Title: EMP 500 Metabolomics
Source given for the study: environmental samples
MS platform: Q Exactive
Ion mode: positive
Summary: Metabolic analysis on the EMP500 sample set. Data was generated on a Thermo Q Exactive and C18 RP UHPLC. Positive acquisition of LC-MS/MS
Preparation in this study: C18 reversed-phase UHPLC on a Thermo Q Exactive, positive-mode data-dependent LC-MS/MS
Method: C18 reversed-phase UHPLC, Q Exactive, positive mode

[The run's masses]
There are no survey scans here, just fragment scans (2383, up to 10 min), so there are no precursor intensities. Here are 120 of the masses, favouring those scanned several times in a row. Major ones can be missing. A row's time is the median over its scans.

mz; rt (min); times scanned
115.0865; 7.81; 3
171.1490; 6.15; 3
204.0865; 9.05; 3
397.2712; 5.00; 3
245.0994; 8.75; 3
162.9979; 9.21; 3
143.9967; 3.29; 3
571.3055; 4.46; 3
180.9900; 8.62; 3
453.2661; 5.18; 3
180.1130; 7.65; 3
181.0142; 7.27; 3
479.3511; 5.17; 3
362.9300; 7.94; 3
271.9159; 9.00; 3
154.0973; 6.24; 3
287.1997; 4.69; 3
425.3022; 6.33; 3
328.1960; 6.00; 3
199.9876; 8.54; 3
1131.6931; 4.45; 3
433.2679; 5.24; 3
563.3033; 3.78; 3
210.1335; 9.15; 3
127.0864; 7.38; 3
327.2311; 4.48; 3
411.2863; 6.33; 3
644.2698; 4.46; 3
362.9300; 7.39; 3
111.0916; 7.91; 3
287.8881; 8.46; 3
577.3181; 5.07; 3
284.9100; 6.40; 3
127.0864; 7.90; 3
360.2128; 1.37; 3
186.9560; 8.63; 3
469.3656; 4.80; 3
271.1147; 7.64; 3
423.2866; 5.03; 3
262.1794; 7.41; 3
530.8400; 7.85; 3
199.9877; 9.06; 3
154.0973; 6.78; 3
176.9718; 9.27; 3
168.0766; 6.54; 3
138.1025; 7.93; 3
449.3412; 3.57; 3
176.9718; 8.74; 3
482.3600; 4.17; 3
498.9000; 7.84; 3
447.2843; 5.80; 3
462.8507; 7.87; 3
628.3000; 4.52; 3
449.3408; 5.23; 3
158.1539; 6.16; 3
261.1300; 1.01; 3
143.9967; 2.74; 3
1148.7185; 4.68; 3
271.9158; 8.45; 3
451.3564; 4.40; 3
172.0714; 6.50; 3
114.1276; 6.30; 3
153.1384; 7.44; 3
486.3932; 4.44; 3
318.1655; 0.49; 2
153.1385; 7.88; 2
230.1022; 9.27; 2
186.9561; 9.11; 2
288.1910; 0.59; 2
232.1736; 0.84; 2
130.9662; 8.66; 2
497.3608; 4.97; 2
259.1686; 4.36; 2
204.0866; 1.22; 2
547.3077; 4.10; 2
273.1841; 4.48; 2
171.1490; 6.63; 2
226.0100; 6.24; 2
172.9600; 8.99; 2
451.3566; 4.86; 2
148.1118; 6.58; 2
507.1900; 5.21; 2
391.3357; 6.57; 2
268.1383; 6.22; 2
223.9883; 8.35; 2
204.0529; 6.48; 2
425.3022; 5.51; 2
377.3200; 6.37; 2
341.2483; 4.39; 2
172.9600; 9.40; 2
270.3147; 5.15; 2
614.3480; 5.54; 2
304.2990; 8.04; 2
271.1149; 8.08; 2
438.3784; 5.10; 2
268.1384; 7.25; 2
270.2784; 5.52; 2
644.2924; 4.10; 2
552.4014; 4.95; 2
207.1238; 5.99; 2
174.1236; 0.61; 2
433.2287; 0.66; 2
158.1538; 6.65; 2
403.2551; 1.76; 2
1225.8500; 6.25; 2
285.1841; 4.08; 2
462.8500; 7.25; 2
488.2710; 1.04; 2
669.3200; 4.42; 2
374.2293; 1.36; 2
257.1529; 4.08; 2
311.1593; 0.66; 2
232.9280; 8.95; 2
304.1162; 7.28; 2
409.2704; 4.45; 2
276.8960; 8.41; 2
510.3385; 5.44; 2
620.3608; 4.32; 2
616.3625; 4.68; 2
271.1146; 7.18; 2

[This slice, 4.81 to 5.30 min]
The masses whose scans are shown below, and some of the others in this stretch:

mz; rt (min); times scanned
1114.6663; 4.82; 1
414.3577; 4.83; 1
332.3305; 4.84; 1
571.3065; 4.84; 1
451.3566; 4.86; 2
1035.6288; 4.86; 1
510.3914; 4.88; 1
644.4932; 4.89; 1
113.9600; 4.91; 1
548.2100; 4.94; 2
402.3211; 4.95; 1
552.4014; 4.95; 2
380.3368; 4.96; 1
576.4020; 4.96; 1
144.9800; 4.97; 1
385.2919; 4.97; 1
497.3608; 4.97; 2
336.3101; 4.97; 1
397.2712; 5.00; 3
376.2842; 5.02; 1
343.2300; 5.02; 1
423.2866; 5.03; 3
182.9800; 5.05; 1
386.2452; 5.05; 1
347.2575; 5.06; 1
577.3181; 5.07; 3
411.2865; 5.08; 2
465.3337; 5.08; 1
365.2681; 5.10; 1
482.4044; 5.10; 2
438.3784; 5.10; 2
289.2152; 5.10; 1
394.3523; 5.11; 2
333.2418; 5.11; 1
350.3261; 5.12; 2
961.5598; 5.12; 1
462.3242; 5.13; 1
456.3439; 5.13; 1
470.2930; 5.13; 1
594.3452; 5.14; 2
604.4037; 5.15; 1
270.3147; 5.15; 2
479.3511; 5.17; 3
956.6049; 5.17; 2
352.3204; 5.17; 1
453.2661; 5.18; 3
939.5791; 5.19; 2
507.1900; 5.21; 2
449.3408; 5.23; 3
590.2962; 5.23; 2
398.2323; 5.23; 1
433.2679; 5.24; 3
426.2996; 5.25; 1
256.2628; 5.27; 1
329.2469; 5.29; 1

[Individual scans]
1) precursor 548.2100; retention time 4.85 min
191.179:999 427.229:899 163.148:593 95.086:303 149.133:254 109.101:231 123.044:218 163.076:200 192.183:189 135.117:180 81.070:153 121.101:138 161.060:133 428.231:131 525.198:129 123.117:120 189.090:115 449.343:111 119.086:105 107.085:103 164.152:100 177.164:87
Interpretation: Small ions: 163.148 C12H19+, 149.133 C11H17+, 135.117 C10H15+, 123.117 C9H15+, 121.101 C9H13+, 119.086 C9H11+, 109.101 C8H13+, 107.085 C8H11+, 95.086 C7H11+, 81.070 C6H9+. Formula: undetermined. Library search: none.

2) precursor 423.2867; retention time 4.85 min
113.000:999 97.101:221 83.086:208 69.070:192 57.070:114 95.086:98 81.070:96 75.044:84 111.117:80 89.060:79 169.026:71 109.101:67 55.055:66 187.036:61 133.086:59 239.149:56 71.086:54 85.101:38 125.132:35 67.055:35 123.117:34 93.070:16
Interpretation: Ion C21H44O6P+, likely [M+H]+ of C21H43O6P; structure open.
Assigned peaks:
- 187.036: C4H12O6P+
- 169.026: C4H10O5P+
- 113.000: CH6O4P+
- 111.117: C8H15+
- 109.101: C8H13+
- 97.101: C7H13+
- 95.086: C7H11+
- 83.086: C6H11+
- 81.070: C6H9+
- 75.044: C3H7O2+
- 71.086: C5H11+
- 69.070: C5H9+
- 57.070: C4H9+
- 55.055: C4H7+

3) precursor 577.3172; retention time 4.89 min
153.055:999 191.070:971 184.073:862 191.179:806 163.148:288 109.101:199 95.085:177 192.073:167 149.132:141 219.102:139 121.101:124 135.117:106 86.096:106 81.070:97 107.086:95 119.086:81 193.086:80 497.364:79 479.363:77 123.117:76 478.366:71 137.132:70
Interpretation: Small ions: 163.148 C12H19+, 149.132 C11H17+, 137.132 C10H17+, 135.117 C10H15+, 123.117 C9H15+, 121.101 C9H13+, 119.086 C9H11+, 109.101 C8H13+, 107.086 C8H11+, 95.085 C7H11+, 86.096 C5H12N+, 81.070 C6H9+. Formula: undetermined. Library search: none.

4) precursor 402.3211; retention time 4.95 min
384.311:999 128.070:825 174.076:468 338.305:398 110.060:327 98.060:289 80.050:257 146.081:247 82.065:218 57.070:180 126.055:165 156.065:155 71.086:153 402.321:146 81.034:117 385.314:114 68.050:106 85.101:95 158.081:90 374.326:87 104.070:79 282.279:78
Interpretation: Ion C22H44NO5+, likely [M+H]+ of C22H43NO5; structure open.
Assigned peaks:
- 402.321: C22H44NO5+ precursor
- 384.311: C22H42NO4+ (loss of H2O)
- 374.326: C21H44NO4+ (loss of CO)
- 338.305: C21H40NO2+ (loss of CH2O2 + H2O)
- 282.279: C18H36NO+ (loss of C4H8O4)
- 174.076: C7H12NO4+
- 158.081: C7H12NO3+
- 156.065: C7H10NO3+
- 146.081: C6H12NO3+
- 128.070: C6H10NO2+
- 126.055: C6H8NO2+
- 110.060: C6H8NO+
- 104.070: C4H10NO2+
- 98.060: C5H8NO+
- 85.101: C6H13+
- 82.065: C5H8N+
- 81.034: C5H5O+
- 80.050: C5H6N+
- 71.086: C5H11+
- 68.050: C4H6N+
- 57.070: C4H9+

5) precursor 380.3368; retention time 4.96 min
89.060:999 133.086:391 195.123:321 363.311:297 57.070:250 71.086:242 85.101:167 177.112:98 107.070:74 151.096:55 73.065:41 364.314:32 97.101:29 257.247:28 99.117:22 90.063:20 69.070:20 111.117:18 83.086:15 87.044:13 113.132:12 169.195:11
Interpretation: Likely 3,6,9,12-Tetraoxatetracosan-1-ol, CCCCCCCCCCCCOCCOCCOCCOCCO or a close isomer (C20H42O5, [M+NH4]+). Likely class: Organooxygen compounds.
Assigned peaks:
- 363.311: C20H43O5+ (loss of NH3)
- 195.123: C8H19O5+ (loss of C12H27N)
- 151.096: C6H15O4+
- 107.070: C4H11O3+
- 85.101: C6H13+
- 73.065: C4H9O+
- 71.086: C5H11+
- 57.070: C4H9+

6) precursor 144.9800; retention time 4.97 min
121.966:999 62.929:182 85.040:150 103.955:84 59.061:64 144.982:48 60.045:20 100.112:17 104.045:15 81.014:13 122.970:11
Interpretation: Formula: undetermined. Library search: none.

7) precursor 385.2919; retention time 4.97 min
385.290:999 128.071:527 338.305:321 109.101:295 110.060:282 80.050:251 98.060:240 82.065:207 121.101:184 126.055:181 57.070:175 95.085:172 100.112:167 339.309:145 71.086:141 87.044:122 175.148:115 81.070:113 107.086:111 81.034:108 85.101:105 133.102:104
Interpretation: Comes out with scan 5, and the two masses fit one molecule, C20H42O5, as [M+NH4]+ there and [M+Na]+ here. The ion is then C20H42NaO5+.
Assigned peaks:
- 385.290: C20H42NaO5+ precursor
- 175.148: C13H19+
- 133.102: C10H13+
- 121.101: C9H13+
- 109.101: C8H13+
- 107.086: C8H11+
- 95.085: C7H11+
- 87.044: C4H7O2+
- 85.101: C6H13+
- 81.070: C6H9+
- 81.034: C5H5O+
- 71.086: C5H11+
- 57.070: C4H9+

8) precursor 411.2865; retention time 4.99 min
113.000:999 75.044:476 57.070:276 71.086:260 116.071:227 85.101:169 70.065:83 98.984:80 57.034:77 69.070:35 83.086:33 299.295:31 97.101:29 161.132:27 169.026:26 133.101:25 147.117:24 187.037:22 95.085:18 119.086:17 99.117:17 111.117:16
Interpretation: [M+H]+ of C20H43O6P; a weak lead is mlpa(O-16:0), CCCCCCCCCCCCCCCCOCC(O)COP(=O)(O)OC or something close to it. Likely class: Glycerophospholipids.
Assigned peaks:
- 113.000: CH6O4P+
- 98.984: H4O4P+
- 85.101: C6H13+
- 75.044: C3H7O2+
- 71.086: C5H11+
- 57.070: C4H9+
- 57.034: C3H5O+

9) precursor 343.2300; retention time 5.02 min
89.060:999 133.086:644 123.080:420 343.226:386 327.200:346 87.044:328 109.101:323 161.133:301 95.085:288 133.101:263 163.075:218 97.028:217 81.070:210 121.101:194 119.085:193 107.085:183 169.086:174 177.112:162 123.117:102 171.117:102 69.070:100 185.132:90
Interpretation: Small ions: 133.101 C10H13+, 133.086 C6H13O3+, 123.117 C9H15+, 121.101 C9H13+, 119.085 C9H11+, 109.101 C8H13+, 107.085 C8H11+, 95.085 C7H11+, 89.060 C4H9O2+, 87.044 C4H7O2+, 81.070 C6H9+, 69.070 C5H9+. Formula: undetermined. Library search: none.

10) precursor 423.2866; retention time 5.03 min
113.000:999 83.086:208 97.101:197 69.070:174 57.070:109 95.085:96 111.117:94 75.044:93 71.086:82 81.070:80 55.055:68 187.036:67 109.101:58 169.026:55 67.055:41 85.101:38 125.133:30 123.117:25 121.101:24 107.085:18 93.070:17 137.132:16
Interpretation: Ion C21H44O6P+, likely [M+H]+ of C21H43O6P; structure open.
Assigned peaks:
- 187.036: C4H12O6P+
- 169.026: C4H10O5P+
- 113.000: CH6O4P+
- 111.117: C8H15+
- 109.101: C8H13+
- 97.101: C7H13+
- 95.085: C7H11+
- 83.086: C6H11+
- 81.070: C6H9+
- 75.044: C3H7O2+
- 71.086: C5H11+
- 69.070: C5H9+
- 67.055: C5H7+
- 57.070: C4H9+
- 55.055: C4H7+

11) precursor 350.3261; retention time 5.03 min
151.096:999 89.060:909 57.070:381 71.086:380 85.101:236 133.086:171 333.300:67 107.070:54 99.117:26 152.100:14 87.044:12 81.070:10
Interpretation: [M+NH4]+ of C19H40O4; a weak lead is 2-[2-(2-tridecoxyethoxy)ethoxy]ethanol, CCCCCCCCCCCCCOCCOCCOCCO or something close to it. Likely class: Organooxygen compounds.
Assigned peaks:
- 333.300: C19H41O4+ (loss of NH3)
- 151.096: C6H15O4+ (loss of C13H29N)
- 107.070: C4H11O3+
- 85.101: C6H13+
- 71.086: C5H11+
- 57.070: C4H9+

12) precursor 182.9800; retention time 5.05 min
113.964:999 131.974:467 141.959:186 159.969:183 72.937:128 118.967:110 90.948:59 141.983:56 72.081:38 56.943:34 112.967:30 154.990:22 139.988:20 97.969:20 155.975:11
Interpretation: Reads as inorganic or metal-containing ion.

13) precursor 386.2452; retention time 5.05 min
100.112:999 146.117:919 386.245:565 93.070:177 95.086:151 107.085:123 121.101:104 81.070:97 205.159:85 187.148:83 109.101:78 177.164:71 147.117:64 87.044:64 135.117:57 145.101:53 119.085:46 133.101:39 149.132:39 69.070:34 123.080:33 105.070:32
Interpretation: Best ion formula, uncertain: C21H37ClNO3+. Another ion of the same compound would help confirm this.
Assigned peaks:
- 386.245: C21H37ClNO3+ precursor
- 205.159: C14H21O+ (loss of C7H16ClNO2)
- 187.148: C14H19+
- 177.164: C13H21+
- 147.117: C11H15+
- 146.117: C7H16NO2+
- 145.101: C11H13+
- 135.117: C10H15+
- 121.101: C9H13+
- 119.085: C9H11+
- 109.101: C8H13+
- 107.085: C8H11+
- 100.112: C6H14N+
- 95.086: C7H11+
- 93.070: C7H9+
- 87.044: C4H7O2+
- 81.070: C6H9+

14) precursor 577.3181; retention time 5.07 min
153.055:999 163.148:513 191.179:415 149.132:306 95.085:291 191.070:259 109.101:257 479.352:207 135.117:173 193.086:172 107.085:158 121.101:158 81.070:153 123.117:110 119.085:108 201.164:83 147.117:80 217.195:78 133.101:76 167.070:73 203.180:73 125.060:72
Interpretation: Small ions: 163.148 C12H19+, 149.132 C11H17+, 147.117 C11H15+, 135.117 C10H15+, 133.101 C10H13+, 125.060 C7H9O2+, 123.117 C9H15+, 121.101 C9H13+, 119.085 C9H11+, 109.101 C8H13+, 107.085 C8H11+, 95.085 C7H11+, 81.070 C6H9+. Ranked ion formulas (unconfirmed): C32H51O5P2+, score 0.17; C26H50NaO12+, score 0.12. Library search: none.

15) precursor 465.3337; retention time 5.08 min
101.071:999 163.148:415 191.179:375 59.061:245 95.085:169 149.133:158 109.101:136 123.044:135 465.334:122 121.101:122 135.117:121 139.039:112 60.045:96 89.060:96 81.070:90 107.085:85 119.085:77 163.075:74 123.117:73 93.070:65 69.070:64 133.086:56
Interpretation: Ion formula C31H45O3+; adduct and structure open. Likely class: Prenol lipids.
Assigned peaks:
- 465.334: C31H45O3+ precursor
- 191.179: C14H23+
- 163.148: C12H19+
- 163.075: C10H11O2+
- 149.133: C11H17+
- 139.039: C7H7O3+
- 135.117: C10H15+
- 123.117: C9H15+
- 123.044: C7H7O2+
- 121.101: C9H13+
- 119.085: C9H11+
- 109.101: C8H13+
- 107.085: C8H11+
- 95.085: C7H11+
- 93.070: C7H9+
- 81.070: C6H9+
- 69.070: C5H9+

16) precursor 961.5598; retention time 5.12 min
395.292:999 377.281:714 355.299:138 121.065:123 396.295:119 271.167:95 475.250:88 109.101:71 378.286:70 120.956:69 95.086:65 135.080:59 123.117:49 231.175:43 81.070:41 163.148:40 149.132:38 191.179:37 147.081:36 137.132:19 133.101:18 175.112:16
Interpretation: Small ions: 109.101 C8H13+, 95.086 C7H11+. Formula: undetermined. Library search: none.

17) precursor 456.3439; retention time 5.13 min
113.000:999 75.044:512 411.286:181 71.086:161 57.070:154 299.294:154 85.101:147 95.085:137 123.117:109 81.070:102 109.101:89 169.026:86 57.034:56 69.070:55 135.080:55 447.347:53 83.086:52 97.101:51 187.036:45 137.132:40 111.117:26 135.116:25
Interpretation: Ion C22H51NO6P+, likely [M+NH4]+ of C22H47O6P; structure open. Likely class: Glycerophospholipids.
Chance of each structure for C22H47O6P [M+NH4]+:
- 0.20 mLPA(O-18:0), CCCCCCCCCCCCCCCCCCOCC(O)COP(=O)(O)OC
- 0.09 CCCCCCCCCCCCCCCCOCC(O)COP(=O)(OC)OCC (in silico)
- 0.04 CCCCCCCCCCCCCCCCOCC(COP(=O)(O)OC)OCC (in silico)
- 0.67 something else
Assigned peaks:
- 411.286: C20H44O6P+ (loss of C2H7N)
- 299.294: C19H39O2+
- 187.036: C4H12O6P+
- 169.026: C4H10O5P+
- 135.080: C9H11O+
- 123.117: C9H15+
- 113.000: CH6O4P+
- 109.101: C8H13+
- 97.101: C7H13+
- 95.085: C7H11+
- 85.101: C6H13+
- 83.086: C6H11+
- 81.070: C6H9+
- 75.044: C3H7O2+
- 71.086: C5H11+
- 69.070: C5H9+
- 57.070: C4H9+
- 57.034: C3H5O+

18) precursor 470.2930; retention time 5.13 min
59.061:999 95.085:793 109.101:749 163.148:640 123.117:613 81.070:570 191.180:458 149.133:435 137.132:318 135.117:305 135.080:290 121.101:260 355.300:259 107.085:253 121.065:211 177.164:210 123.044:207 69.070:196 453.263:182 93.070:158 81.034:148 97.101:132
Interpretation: Ion C25H44NO5S+, likely [M+NH4]+ of C25H40O5S; structure open.
Chance of each structure for C25H40O5S [M+NH4]+:
- 0.10 halisulfate-7, CC1CCC2C(=CCCC2(C)C)C1(C)CCC(CCCc1ccoc1)COS(=O)(=O)O
- 0.05 C=C1CCCC2C1(C)CCC(C)C2(C)CCC(CCCc1ccoc1)COS(=O)(=O)O
- 0.85 something else
Assigned peaks:
- 191.180: C14H23+
- 177.164: C13H21+
- 163.148: C12H19+
- 149.133: C11H17+
- 137.132: C10H17+
- 135.117: C10H15+
- 135.080: C9H11O+
- 123.117: C9H15+
- 123.044: C7H7O2+
- 121.101: C9H13+
- 121.065: C8H9O+
- 109.101: C8H13+
- 107.085: C8H11+
- 97.101: C7H13+
- 95.085: C7H11+
- 93.070: C7H9+
- 81.070: C6H9+
- 81.034: C5H5O+
- 69.070: C5H9+

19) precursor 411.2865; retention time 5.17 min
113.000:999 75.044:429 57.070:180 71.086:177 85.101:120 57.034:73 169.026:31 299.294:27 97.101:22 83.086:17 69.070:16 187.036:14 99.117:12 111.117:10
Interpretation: [M+H]+ of C20H43O6P; a weak lead is mlpa(O-16:0), CCCCCCCCCCCCCCCCOCC(O)COP(=O)(O)OC or something close to it. Likely class: Glycerophospholipids.
Assigned peaks:
- 113.000: CH6O4P+
- 85.101: C6H13+
- 75.044: C3H7O2+
- 71.086: C5H11+
- 57.070: C4H9+
- 57.034: C3H5O+

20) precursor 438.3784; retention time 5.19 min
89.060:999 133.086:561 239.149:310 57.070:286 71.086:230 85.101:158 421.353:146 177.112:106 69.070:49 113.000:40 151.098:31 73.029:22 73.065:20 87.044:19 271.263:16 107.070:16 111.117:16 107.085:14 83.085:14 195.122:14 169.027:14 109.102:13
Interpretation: Ion C23H52NO6+, likely [M+NH4]+ of C23H48O6; structure open. Likely class: Organooxygen compounds.
Assigned peaks:
- 421.353: C23H49O6+ (loss of NH3)
- 239.149: C10H23O6+ (loss of C13H29N)
- 85.101: C6H13+
- 71.086: C5H11+
- 69.070: C5H9+
- 57.070: C4H9+

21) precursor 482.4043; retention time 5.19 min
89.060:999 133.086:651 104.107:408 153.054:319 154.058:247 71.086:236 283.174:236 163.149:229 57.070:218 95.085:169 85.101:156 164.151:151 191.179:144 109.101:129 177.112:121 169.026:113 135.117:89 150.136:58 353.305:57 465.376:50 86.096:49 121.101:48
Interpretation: Ion formula C25H56NO7+; adduct and structure open. Likely class: Organooxygen compounds. This scan alone may not settle the call.
Assigned peaks:
- 353.305: C22H41O3+
- 283.174: C12H27O7+ (loss of C13H29N)
- 191.179: C14H23+
- 163.149: C12H19+
- 153.054: C8H9O3+
- 135.117: C10H15+
- 121.101: C9H13+
- 109.101: C8H13+
- 95.085: C7H11+
- 85.101: C6H13+
- 71.086: C5H11+
- 57.070: C4H9+

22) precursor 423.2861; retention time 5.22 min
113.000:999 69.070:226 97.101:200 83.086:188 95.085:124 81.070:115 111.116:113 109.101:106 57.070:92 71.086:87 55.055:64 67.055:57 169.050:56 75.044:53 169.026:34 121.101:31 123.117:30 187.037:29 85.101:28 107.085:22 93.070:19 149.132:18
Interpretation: Ion C21H44O6P+, likely [M+H]+ of C21H43O6P; structure open.
Assigned peaks:
- 113.000: CH6O4P+
- 111.116: C8H15+
- 109.101: C8H13+
- 97.101: C7H13+
- 95.085: C7H11+
- 83.086: C6H11+
- 81.070: C6H9+
- 75.044: C3H7O2+
- 71.086: C5H11+
- 69.070: C5H9+
- 67.055: C5H7+
- 57.070: C4H9+
- 55.055: C4H7+

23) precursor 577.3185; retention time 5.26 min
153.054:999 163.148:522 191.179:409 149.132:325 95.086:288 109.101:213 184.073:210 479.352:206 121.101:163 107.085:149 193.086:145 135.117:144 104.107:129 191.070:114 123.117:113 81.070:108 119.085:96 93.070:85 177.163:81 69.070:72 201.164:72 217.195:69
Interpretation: Best ion formula, uncertain: C24H45N6O10+. This spectrum alone may not be enough to confirm it.
Assigned peaks:
- 217.195: C16H25+
- 201.164: C15H21+
- 193.086: C11H13O3+
- 191.179: C14H23+
- 191.070: C11H11O3+
- 177.163: C13H21+
- 163.148: C12H19+
- 153.054: C8H9O3+
- 149.132: C11H17+
- 135.117: C10H15+
- 123.117: C9H15+
- 121.101: C9H13+
- 119.085: C9H11+
- 109.101: C8H13+
- 107.085: C8H11+
- 104.107: C5H14NO+
- 95.086: C7H11+
- 93.070: C7H9+
- 81.070: C6H9+
- 69.070: C5H9+

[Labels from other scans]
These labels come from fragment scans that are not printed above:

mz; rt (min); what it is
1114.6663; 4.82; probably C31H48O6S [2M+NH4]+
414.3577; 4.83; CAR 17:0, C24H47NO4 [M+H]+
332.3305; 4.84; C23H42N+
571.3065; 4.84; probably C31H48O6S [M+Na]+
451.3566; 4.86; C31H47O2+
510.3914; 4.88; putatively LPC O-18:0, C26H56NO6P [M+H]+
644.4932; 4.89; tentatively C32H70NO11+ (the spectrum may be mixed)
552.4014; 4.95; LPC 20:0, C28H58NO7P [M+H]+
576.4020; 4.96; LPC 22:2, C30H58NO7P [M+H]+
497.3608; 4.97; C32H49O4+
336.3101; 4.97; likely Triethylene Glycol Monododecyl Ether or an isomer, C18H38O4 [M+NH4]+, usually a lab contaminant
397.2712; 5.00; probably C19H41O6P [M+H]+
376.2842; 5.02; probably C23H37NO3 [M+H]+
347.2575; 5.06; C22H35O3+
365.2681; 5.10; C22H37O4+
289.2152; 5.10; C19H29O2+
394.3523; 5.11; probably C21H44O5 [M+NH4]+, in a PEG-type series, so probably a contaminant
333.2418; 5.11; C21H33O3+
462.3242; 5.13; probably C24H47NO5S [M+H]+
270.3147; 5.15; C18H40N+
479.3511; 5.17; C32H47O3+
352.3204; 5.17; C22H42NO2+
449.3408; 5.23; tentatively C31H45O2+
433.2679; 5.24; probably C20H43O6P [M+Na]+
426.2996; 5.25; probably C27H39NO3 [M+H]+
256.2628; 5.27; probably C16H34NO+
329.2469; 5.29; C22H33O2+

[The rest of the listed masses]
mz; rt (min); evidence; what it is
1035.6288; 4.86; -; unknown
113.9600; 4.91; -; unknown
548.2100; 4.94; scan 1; unknown
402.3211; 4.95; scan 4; probably C22H43NO5 [M+H]+
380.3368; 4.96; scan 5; likely 3,6,9,12-Tetraoxatetracosan-1-ol or an isomer, C20H42O5 [M+NH4]+, usually a lab contaminant
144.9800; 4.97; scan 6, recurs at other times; unknown (perhaps background, or a peak's tail)
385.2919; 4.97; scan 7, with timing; probably [M+Na]+ of the molecule that gives 380.3368 (likely 3,6,9,12-Tetraoxatetracosan-1-ol or an isomer), usually a lab contaminant
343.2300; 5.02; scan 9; unknown
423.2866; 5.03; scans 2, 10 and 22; probably C21H43O6P [M+H]+
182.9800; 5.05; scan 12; probably an inorganic or metal-containing ion
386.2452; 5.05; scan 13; tentatively C21H37ClNO3+
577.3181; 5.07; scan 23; tentatively C24H45N6O10+
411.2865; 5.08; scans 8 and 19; tentatively mlpa(O-16:0) or an isomer, C20H43O6P [M+H]+
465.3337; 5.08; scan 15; C31H45O3+
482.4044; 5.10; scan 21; probably C25H56NO7+, in a PEG-type series, so probably a contaminant
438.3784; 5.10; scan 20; probably C23H48O6 [M+NH4]+, in a PEG-type series, so probably a contaminant
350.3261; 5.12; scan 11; tentatively 2-[2-(2-tridecoxyethoxy)ethoxy]ethanol or an isomer, C19H40O4 [M+NH4]+, usually a lab contaminant
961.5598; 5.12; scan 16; unknown
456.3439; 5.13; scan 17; probably C22H47O6P [M+NH4]+
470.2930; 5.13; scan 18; probably C25H40O5S [M+NH4]+
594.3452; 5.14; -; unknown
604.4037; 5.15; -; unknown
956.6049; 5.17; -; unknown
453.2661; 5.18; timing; probably [M+H]+ of the molecule that gives 470.2930 (C25H40O5S)
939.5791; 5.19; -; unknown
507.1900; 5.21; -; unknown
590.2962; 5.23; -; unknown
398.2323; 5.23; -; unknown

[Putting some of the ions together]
- At 4.96 min, 2 masses probably come from one molecule, likely 3,6,9,12-Tetraoxatetracosan-1-ol or an isomer (C20H42O5), usually a lab contaminant: 380.3368 [M+NH4]+ and 385.2919 [M+Na]+.
- At 5.13 min, 2 masses probably come from one molecule, C25H40O5S: 470.2930 [M+NH4]+ and 453.2661 [M+H]+.